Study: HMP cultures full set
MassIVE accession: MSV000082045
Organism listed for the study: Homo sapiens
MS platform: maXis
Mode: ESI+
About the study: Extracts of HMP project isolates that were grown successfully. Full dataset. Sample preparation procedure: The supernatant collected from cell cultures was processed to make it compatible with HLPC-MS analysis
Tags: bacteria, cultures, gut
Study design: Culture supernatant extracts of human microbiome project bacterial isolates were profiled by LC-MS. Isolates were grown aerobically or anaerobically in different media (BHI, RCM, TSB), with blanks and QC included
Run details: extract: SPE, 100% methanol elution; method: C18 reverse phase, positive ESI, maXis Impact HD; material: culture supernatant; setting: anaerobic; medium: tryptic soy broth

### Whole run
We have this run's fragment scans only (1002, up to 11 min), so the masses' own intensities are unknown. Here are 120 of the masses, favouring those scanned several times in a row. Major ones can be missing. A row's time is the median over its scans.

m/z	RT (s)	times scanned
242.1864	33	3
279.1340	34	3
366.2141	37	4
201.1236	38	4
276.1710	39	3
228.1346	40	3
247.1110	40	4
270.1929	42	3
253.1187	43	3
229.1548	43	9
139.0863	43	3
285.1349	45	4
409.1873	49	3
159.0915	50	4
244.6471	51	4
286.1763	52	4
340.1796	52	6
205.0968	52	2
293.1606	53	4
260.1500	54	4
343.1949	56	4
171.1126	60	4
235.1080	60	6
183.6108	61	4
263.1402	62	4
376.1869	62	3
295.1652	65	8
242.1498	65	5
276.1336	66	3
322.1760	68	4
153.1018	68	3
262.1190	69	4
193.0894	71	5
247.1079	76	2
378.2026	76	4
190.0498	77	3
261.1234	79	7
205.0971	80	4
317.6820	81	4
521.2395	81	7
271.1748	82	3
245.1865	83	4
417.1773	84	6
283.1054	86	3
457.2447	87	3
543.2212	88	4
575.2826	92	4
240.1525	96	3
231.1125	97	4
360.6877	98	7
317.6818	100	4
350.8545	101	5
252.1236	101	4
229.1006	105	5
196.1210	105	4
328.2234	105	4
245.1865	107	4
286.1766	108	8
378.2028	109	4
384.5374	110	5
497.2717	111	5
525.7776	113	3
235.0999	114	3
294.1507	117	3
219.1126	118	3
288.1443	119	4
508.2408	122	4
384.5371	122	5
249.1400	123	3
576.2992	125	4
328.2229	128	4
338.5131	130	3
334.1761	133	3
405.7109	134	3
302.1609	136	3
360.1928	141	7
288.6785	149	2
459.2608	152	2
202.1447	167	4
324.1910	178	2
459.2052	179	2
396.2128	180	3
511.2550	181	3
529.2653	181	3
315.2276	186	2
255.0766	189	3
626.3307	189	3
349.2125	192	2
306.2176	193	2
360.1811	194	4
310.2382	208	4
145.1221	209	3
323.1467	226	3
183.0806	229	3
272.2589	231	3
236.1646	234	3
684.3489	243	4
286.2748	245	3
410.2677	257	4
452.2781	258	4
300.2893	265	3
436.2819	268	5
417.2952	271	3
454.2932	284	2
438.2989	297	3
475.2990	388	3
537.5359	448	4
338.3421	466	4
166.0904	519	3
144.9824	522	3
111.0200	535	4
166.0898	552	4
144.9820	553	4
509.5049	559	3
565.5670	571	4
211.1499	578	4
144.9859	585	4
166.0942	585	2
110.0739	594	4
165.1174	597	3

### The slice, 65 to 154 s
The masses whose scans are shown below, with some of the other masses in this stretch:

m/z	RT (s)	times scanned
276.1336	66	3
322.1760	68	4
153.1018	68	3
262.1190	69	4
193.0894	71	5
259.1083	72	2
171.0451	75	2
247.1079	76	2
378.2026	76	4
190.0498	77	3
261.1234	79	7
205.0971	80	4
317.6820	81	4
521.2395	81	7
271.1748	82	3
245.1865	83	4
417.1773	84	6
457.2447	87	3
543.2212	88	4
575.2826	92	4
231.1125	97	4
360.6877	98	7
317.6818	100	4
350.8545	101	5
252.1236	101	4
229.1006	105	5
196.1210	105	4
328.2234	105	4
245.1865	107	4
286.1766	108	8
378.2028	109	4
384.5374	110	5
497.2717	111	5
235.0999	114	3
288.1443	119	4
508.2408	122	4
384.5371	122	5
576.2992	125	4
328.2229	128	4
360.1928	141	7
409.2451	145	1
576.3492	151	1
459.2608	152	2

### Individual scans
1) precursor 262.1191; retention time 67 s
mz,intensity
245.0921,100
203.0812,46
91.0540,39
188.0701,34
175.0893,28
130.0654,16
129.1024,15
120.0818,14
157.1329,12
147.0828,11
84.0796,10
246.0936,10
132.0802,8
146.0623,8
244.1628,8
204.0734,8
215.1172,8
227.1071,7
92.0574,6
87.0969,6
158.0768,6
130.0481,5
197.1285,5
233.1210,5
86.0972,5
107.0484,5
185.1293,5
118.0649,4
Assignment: C13H16N3O3+; most likely C13H15N3O3 as [M+H]+. No structure assigned. Confidence 0.80.
Peak formulas, by exact mass: 84.0796: C5H10N+ (C8H6N2O3 lost); 86.0972: C5H12N+ (C8H4N2O3 lost); 91.0540: C7H7+ (C6H9N3O3 lost); 107.0484: C7H7O+ (C6H9N3O2 lost); 118.0649: C8H8N+ (C5H8N2O3 lost); 130.0654: C9H8N+ (C4H8N2O3 lost); 132.0802: C9H10N+ (C4H6N2O3 lost); 188.0701: C11H10NO2+ (C2H6N2O lost); 203.0812: C11H11N2O2+ (C2H5NO lost); 245.0921: C13H13N2O3+ (NH3 lost)
Chance of each structure for C13H15N3O3 [M+H]+: 21% 2-[(2S,5S)-5-benzyl-3,6-dioxopiperazin-2-yl]acetamide, NC(=O)CC1NC(=O)C(Cc2ccccc2)NC1=O (in silico); 79% none of these

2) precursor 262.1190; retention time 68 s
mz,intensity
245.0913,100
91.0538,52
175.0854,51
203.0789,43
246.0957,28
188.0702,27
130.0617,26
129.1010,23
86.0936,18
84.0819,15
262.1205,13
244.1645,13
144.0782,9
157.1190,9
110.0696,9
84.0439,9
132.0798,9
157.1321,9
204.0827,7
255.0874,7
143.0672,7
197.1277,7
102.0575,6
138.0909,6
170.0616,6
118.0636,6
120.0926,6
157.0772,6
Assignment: Tentatively Glycyl-tryptophan, NCC(=O)NC(Cc1c[nH]c2ccccc12)C(=O)O or a related isomer (C13H15N3O3, [M+H]+). Confidence 0.67. Likely class: Carboxylic acids and derivatives. This scan alone may not settle the call.
Peak formulas, by exact mass: 84.0439: C4H6NO+ (C9H10N2O2 lost); 91.0538: C7H7+ (C6H9N3O3 lost); 118.0636: C8H8N+ (C5H8N2O3 lost); 130.0617: C4H8N3O2+ (C9H8O lost); 132.0798: C9H10N+ (C4H6N2O3 lost); 138.0909: C8H12NO+ (C5H4N2O2 lost); 175.0854: C10H11N2O+ (C3H5NO2 lost); 188.0702: C11H10NO2+ (C2H6N2O lost); 245.0913: C13H13N2O3+ (NH3 lost); 262.1205: precursor

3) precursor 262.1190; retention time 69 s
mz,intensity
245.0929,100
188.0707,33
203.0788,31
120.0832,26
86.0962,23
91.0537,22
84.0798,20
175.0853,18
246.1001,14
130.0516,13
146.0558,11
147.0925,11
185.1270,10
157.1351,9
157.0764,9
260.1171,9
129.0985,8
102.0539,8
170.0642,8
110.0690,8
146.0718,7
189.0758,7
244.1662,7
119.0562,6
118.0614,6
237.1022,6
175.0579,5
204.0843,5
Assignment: Tentatively Glycyl-tryptophan, NCC(=O)NC(Cc1c[nH]c2ccccc12)C(=O)O or a related isomer (C13H15N3O3, [M+H]+). Confidence 0.51.
Peak formulas, by exact mass: 84.0798: C5H10N+ (C8H6N2O3 lost); 86.0962: C5H12N+ (C8H4N2O3 lost); 91.0537: C7H7+ (C6H9N3O3 lost); 102.0539: C4H8NO2+ (C9H8N2O lost); 118.0614: C3H8N3O2+ (C10H8O lost); 130.0516: C8H6N2+•; 146.0558: C4H8N3O3+ (C9H8 lost); 146.0718: C8H8N3+ (C5H8O3 lost); 147.0925: C9H11N2+ (C4H5NO3 lost); 157.0764: C10H9N2+ (C3H7NO3 lost); 175.0853: C10H11N2O+ (C3H5NO2 lost); 188.0707: C11H10NO2+ (C2H6N2O lost); 245.0929: C13H13N2O3+ (NH3 lost); 246.1001: C13H14N2O3+•
Chance of each structure for C13H15N3O3 [M+H]+: 37% Glycyl-tryptophan, NCC(=O)NC(Cc1c[nH]c2ccccc12)C(=O)O; 63% none of these

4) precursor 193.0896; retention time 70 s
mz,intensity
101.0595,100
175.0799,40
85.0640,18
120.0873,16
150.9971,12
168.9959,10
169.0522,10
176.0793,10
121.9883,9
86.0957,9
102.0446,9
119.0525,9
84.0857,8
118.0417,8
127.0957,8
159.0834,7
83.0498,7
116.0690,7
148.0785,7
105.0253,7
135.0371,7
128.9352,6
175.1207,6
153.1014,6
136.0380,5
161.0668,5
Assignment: Ion formula probably C8H17O3S+. Confidence 0.60.
Peak formulas, by exact mass: 83.0498: C5H7O+; 85.0640: C5H9O+ (C3H8O2S lost); 101.0595: C5H9O2+ (C3H8OS lost); 119.0525: C5H11OS+ (C3H6O2 lost)

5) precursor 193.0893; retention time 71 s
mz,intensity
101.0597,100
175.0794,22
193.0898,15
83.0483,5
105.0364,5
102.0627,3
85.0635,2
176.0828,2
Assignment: Ion formula probably C8H17O3S+. Confidence 0.61.
Peak formulas, by exact mass: 83.0483: C5H7O+; 101.0597: C5H9O2+ (C3H8OS lost); 105.0364: C4H9OS+ (C4H8O2 lost); 175.0794: C8H15O2S+ (H2O lost); 193.0898: precursor
Chance of each structure for C8H16O3S [M+H]+: 15% 5-(3-hydroxypropylsulfanyl)pentanoic acid, O=C(O)CCCCSCCCO; 85% none of these

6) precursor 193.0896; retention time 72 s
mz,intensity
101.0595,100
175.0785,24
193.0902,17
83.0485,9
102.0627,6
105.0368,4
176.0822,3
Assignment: Ion formula probably C8H17O3S+. Confidence 0.61.
Peak formulas, by exact mass: 83.0485: C5H7O+; 101.0595: C5H9O2+ (C3H8OS lost); 105.0368: C4H9OS+ (C4H8O2 lost); 175.0785: C8H15O2S+ (H2O lost); 193.0902: precursor
Chance of each structure for C8H16O3S [M+H]+: 15% 5-(3-hydroxypropylsulfanyl)pentanoic acid, O=C(O)CCCCSCCCO; 85% none of these

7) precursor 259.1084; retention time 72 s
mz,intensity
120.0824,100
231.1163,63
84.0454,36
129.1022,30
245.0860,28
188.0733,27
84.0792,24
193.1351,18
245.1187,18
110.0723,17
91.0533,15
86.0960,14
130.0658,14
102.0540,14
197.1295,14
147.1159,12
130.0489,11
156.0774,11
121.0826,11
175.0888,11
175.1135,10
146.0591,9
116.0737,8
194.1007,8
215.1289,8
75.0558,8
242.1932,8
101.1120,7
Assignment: Ion formula C14H15N2O3+; adduct and structure open. This scan alone may not settle the call.

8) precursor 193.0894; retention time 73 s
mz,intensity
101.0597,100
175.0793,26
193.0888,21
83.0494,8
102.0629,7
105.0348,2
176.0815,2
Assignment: Ion formula probably C8H17O3S+. Confidence 0.61.
Peak formulas, by exact mass: 83.0494: C5H7O+; 101.0597: C5H9O2+ (C3H8OS lost); 175.0793: C8H15O2S+ (H2O lost); 193.0888: precursor
Chance of each structure for C8H16O3S [M+H]+: 15% 5-(3-hydroxypropylsulfanyl)pentanoic acid, O=C(O)CCCCSCCCO; 85% none of these

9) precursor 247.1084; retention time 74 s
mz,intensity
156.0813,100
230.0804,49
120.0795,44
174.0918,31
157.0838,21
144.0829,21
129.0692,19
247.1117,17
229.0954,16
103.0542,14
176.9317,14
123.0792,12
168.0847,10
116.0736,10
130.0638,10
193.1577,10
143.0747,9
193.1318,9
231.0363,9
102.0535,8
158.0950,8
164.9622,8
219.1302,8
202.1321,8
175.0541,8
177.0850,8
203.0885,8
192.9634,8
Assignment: C13H15N2O3+; most likely C13H14N2O3 as [M+H]+. No structure assigned. Confidence 0.82.
Peak formulas, by exact mass: 102.0535: C4H8NO2+ (C9H7NO lost); 103.0542: C8H7+ (C5H8N2O3 lost); 120.0795: C8H10N+ (C5H5NO3 lost); 123.0792: C8H11O+ (C5H4N2O2 lost); 129.0692: C10H9+ (C3H6N2O3 lost); 130.0638: C9H8N+ (C4H7NO3 lost); 156.0813: C11H10N+ (C2H5NO3 lost); 158.0950: C11H12N+ (C2H3NO3 lost); 174.0918: C11H12NO+ (C2H3NO2 lost); 229.0954: C13H13N2O2+ (H2O lost); 230.0804: C13H12NO3+ (NH3 lost)

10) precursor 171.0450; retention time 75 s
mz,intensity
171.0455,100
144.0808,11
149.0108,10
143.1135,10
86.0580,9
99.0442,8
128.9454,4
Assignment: Ion formula C6H12NaO2S+; adduct and structure open. This ion alone may not settle the call.

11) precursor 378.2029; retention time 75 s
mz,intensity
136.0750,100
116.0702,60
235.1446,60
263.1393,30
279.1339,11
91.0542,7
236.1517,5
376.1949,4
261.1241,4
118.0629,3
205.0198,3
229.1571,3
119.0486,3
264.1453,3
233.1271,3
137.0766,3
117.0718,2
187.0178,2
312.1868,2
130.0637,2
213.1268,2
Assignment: Tentatively Tyr-Val-Pro, CC(C)C(NC(=O)C(N)Cc1ccc(O)cc1)C(=O)N1CCCC1C(=O)O or a related isomer (C19H27N3O5, [M+H]+). Confidence 0.69. Likely class: Carboxylic acids and derivatives.
Peak formulas, by exact mass: 91.0542: C7H7+; 116.0702: C5H10NO2+; 136.0750: C8H10NO+; 235.1446: C13H19N2O2+ (C6H9NO3 lost); 263.1393: C14H19N2O3+ (C5H9NO2 lost); 279.1339: C14H19N2O4+ (C5H9NO lost)

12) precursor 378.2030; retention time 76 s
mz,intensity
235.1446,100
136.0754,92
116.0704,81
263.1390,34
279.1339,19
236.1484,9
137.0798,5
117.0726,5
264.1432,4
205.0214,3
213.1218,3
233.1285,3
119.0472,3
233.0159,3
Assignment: Tentatively Tyr-Val-Pro, CC(C)C(NC(=O)C(N)Cc1ccc(O)cc1)C(=O)N1CCCC1C(=O)O or a related isomer (C19H27N3O5, [M+H]+). Confidence 0.70. Likely class: Carboxylic acids and derivatives.
Peak formulas, by exact mass: 116.0704: C5H10NO2+; 136.0754: C8H10NO+; 235.1446: C13H19N2O2+ (C6H9NO3 lost); 263.1390: C14H19N2O3+ (C5H9NO2 lost); 279.1339: C14H19N2O4+ (C5H9NO lost)

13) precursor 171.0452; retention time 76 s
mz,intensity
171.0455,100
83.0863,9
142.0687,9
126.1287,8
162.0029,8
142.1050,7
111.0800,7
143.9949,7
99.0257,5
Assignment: Ion formula C6H12NaO2S+; adduct and structure open. This ion alone may not settle the call.

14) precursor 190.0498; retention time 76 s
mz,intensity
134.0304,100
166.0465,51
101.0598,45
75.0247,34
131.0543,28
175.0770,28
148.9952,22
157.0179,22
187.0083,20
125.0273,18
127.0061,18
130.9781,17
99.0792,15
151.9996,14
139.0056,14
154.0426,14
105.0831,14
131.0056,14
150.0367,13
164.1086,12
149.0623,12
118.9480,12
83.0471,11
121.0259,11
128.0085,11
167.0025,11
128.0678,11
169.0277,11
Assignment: Ion formula probably C10H8NO3+. This scan alone may not settle the call. Some main peaks are unassigned, so the spectrum may be mixed.

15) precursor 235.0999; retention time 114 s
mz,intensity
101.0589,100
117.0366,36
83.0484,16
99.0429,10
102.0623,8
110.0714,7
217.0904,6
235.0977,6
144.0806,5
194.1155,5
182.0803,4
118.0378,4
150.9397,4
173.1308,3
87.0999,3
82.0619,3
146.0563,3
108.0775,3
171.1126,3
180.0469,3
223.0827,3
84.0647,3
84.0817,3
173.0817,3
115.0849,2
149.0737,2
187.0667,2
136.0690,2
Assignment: C10H19O4S+; most likely C10H18O4S as [M+H]+. No structure assigned. Confidence 0.80.
Peak formulas, by exact mass: 83.0484: C5H7O+ (C5H12O3S lost); 99.0429: C5H7O2+ (C5H12O2S lost); 101.0589: C5H9O2+ (C5H10O2S lost); 117.0366: C5H9OS+ (C5H10O3 lost); 235.0977: precursor

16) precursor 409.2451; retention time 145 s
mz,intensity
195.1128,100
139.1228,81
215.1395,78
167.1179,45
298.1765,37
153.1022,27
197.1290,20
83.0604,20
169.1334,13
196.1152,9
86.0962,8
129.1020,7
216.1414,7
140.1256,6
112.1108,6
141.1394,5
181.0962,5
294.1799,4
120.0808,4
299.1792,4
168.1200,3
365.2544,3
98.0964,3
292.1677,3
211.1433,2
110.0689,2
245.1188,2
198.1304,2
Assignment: C20H33N4O5+; most likely C20H32N4O5 as [M+H]+. No structure assigned. Confidence 0.96. Likely class: Carboxylic acids and derivatives.
Peak formulas, by exact mass: 83.0604: C4H7N2+; 86.0962: C5H12N+; 112.1108: C7H14N+; 120.0808: C8H10N+; 129.1020: C6H13N2O+; 139.1228: C8H15N2+; 141.1394: C8H17N2+; 153.1022: C8H13N2O+; 167.1179: C9H15N2O+; 169.1334: C9H17N2O+; 181.0962: C9H13N2O2+; 195.1128: C10H15N2O2+; 197.1290: C10H17N2O2+; 215.1395: C10H19N2O3+ (C10H14N2O2 lost); 294.1799: C15H24N3O3+ (C5H9NO2 lost); 298.1765: C14H24N3O4+ (C6H9NO lost)
Chance of each structure for C20H32N4O5 [M+H]+: 7% CC(C)C(NC(=O)C1CCCN1C(=O)C1CCCN1C(=O)C1CCCN1)C(=O)O (in silico); 5% CC(C)C(NC(=O)C1CCCN1C(=O)C1CCCN1)C(=O)N1CCCC1C(=O)O (in silico); 88% none of these

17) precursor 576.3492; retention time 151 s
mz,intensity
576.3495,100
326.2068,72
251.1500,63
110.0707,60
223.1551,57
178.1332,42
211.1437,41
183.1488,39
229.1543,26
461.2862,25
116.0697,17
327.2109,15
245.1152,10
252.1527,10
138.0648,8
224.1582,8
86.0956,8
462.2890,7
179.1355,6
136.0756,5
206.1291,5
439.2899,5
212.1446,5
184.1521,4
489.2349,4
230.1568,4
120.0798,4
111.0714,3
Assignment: C28H46N7O6+; most likely C28H45N7O6 as [M+H]+. No structure assigned. Confidence 0.99. Likely class: Polypeptides.
Peak formulas, by exact mass: 86.0956: C5H12N+; 110.0707: C5H8N3+; 116.0697: C5H10NO2+; 120.0798: C8H10N+; 136.0756: C8H10NO+; 138.0648: C6H8N3O+; 178.1332: C10H16N3+; 183.1488: C10H19N2O+; 206.1291: C11H16N3O+; 211.1437: C11H19N2O2+; 223.1551: C11H19N4O+; 229.1543: C11H21N2O3+; 439.2899: C22H39N4O5+ (C6H7N3O lost); 576.3495: precursor
Chance of each structure for C28H45N7O6 [M+H]+: 13% CC(C)CC(NC(=O)C1CCCN1C(=O)C(CC(C)C)NC(=O)C(N)Cc1cnc[nH]1)C(=O)N1CCCC1C(=O)O; 4% CCC(C)C(NC(=O)C1CCCN1C(=O)C(NC(=O)C(N)Cc1cnc[nH]1)C(C)CC)C(=O)N1CCCC1C(=O)O (in silico); 3% CCC(C)C(NC(=O)C(N)Cc1cnc[nH]1)C(=O)N1CCCC1C(=O)NC(CC(C)C)C(=O)N1CCCC1C(=O)O (in silico); 80% none of these

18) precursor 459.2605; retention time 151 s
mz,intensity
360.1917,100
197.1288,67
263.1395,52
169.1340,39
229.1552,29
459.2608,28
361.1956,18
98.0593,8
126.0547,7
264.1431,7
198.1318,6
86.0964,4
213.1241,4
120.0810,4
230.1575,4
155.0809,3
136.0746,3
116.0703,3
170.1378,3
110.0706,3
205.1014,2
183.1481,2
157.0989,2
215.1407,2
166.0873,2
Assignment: C24H35N4O5+; most likely C24H34N4O5 as [M+H]+. No structure assigned. Confidence 0.98. Likely class: Polypeptides.
Peak formulas, by exact mass: 86.0964: C5H12N+; 98.0593: C5H8NO+; 126.0547: C6H8NO2+; 169.1340: C9H17N2O+; 197.1288: C10H17N2O2+; 229.1552: C11H21N2O3+; 263.1395: C14H19N2O3+ (C10H16N2O2 lost); 360.1917: C19H26N3O4+ (C5H9NO lost); 459.2608: precursor
Chance of each structure for C24H34N4O5 [M+H]+: 23% CC(C)C(N)C(=O)N1CCCC1C(=O)N1CCCC1C(=O)NC(Cc1ccccc1)C(=O)O (in silico); 77% none of these

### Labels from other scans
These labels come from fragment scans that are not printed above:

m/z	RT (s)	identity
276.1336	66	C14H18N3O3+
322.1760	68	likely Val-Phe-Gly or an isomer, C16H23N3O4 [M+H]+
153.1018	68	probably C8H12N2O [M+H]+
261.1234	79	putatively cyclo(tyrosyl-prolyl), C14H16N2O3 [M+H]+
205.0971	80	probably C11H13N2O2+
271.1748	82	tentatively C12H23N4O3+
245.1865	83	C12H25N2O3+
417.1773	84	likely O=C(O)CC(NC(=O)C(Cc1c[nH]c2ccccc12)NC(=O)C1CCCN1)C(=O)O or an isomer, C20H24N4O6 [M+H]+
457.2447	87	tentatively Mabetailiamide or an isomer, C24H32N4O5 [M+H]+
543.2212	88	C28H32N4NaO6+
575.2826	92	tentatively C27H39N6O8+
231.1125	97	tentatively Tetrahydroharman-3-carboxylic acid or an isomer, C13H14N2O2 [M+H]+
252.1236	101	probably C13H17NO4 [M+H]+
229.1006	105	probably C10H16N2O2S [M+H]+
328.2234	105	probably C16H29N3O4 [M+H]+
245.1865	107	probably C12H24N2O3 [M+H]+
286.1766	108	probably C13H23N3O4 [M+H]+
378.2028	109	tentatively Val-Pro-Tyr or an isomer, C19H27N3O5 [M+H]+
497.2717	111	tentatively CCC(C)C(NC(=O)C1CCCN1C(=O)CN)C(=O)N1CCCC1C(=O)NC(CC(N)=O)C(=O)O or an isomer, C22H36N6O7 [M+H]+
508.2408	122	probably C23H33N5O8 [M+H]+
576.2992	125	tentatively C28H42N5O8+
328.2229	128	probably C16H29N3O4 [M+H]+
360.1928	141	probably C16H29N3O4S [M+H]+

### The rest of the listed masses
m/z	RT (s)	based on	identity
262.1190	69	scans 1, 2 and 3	tentatively Glycyl-tryptophan or an isomer, C13H15N3O3 [M+H]+
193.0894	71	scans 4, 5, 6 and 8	tentatively C8H17O3S+
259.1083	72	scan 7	probably C14H15N2O3+
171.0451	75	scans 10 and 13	probably C6H12NaO2S+
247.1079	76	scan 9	probably C13H14N2O3 [M+H]+
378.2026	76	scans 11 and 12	tentatively Tyr-Val-Pro or an isomer, C19H27N3O5 [M+H]+
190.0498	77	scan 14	tentatively C10H8NO3+ (the spectrum may be mixed)
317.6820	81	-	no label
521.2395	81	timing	probably [2M+H]+ of the molecule that gives 261.1234 (putatively cyclo(tyrosyl-prolyl))
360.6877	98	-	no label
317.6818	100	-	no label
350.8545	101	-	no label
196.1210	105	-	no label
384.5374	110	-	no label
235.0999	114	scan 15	probably C10H18O4S [M+H]+
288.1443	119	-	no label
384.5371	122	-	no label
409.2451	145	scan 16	probably C20H32N4O5 [M+H]+
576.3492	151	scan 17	probably C28H45N7O6 [M+H]+
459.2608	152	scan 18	probably C24H34N4O5 [M+H]+

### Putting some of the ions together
- At 79 s, 2 masses probably come from one molecule, putatively cyclo(tyrosyl-prolyl) (C14H16N2O3): 261.1234 [M+H]+ and 521.2395 [2M+H]+.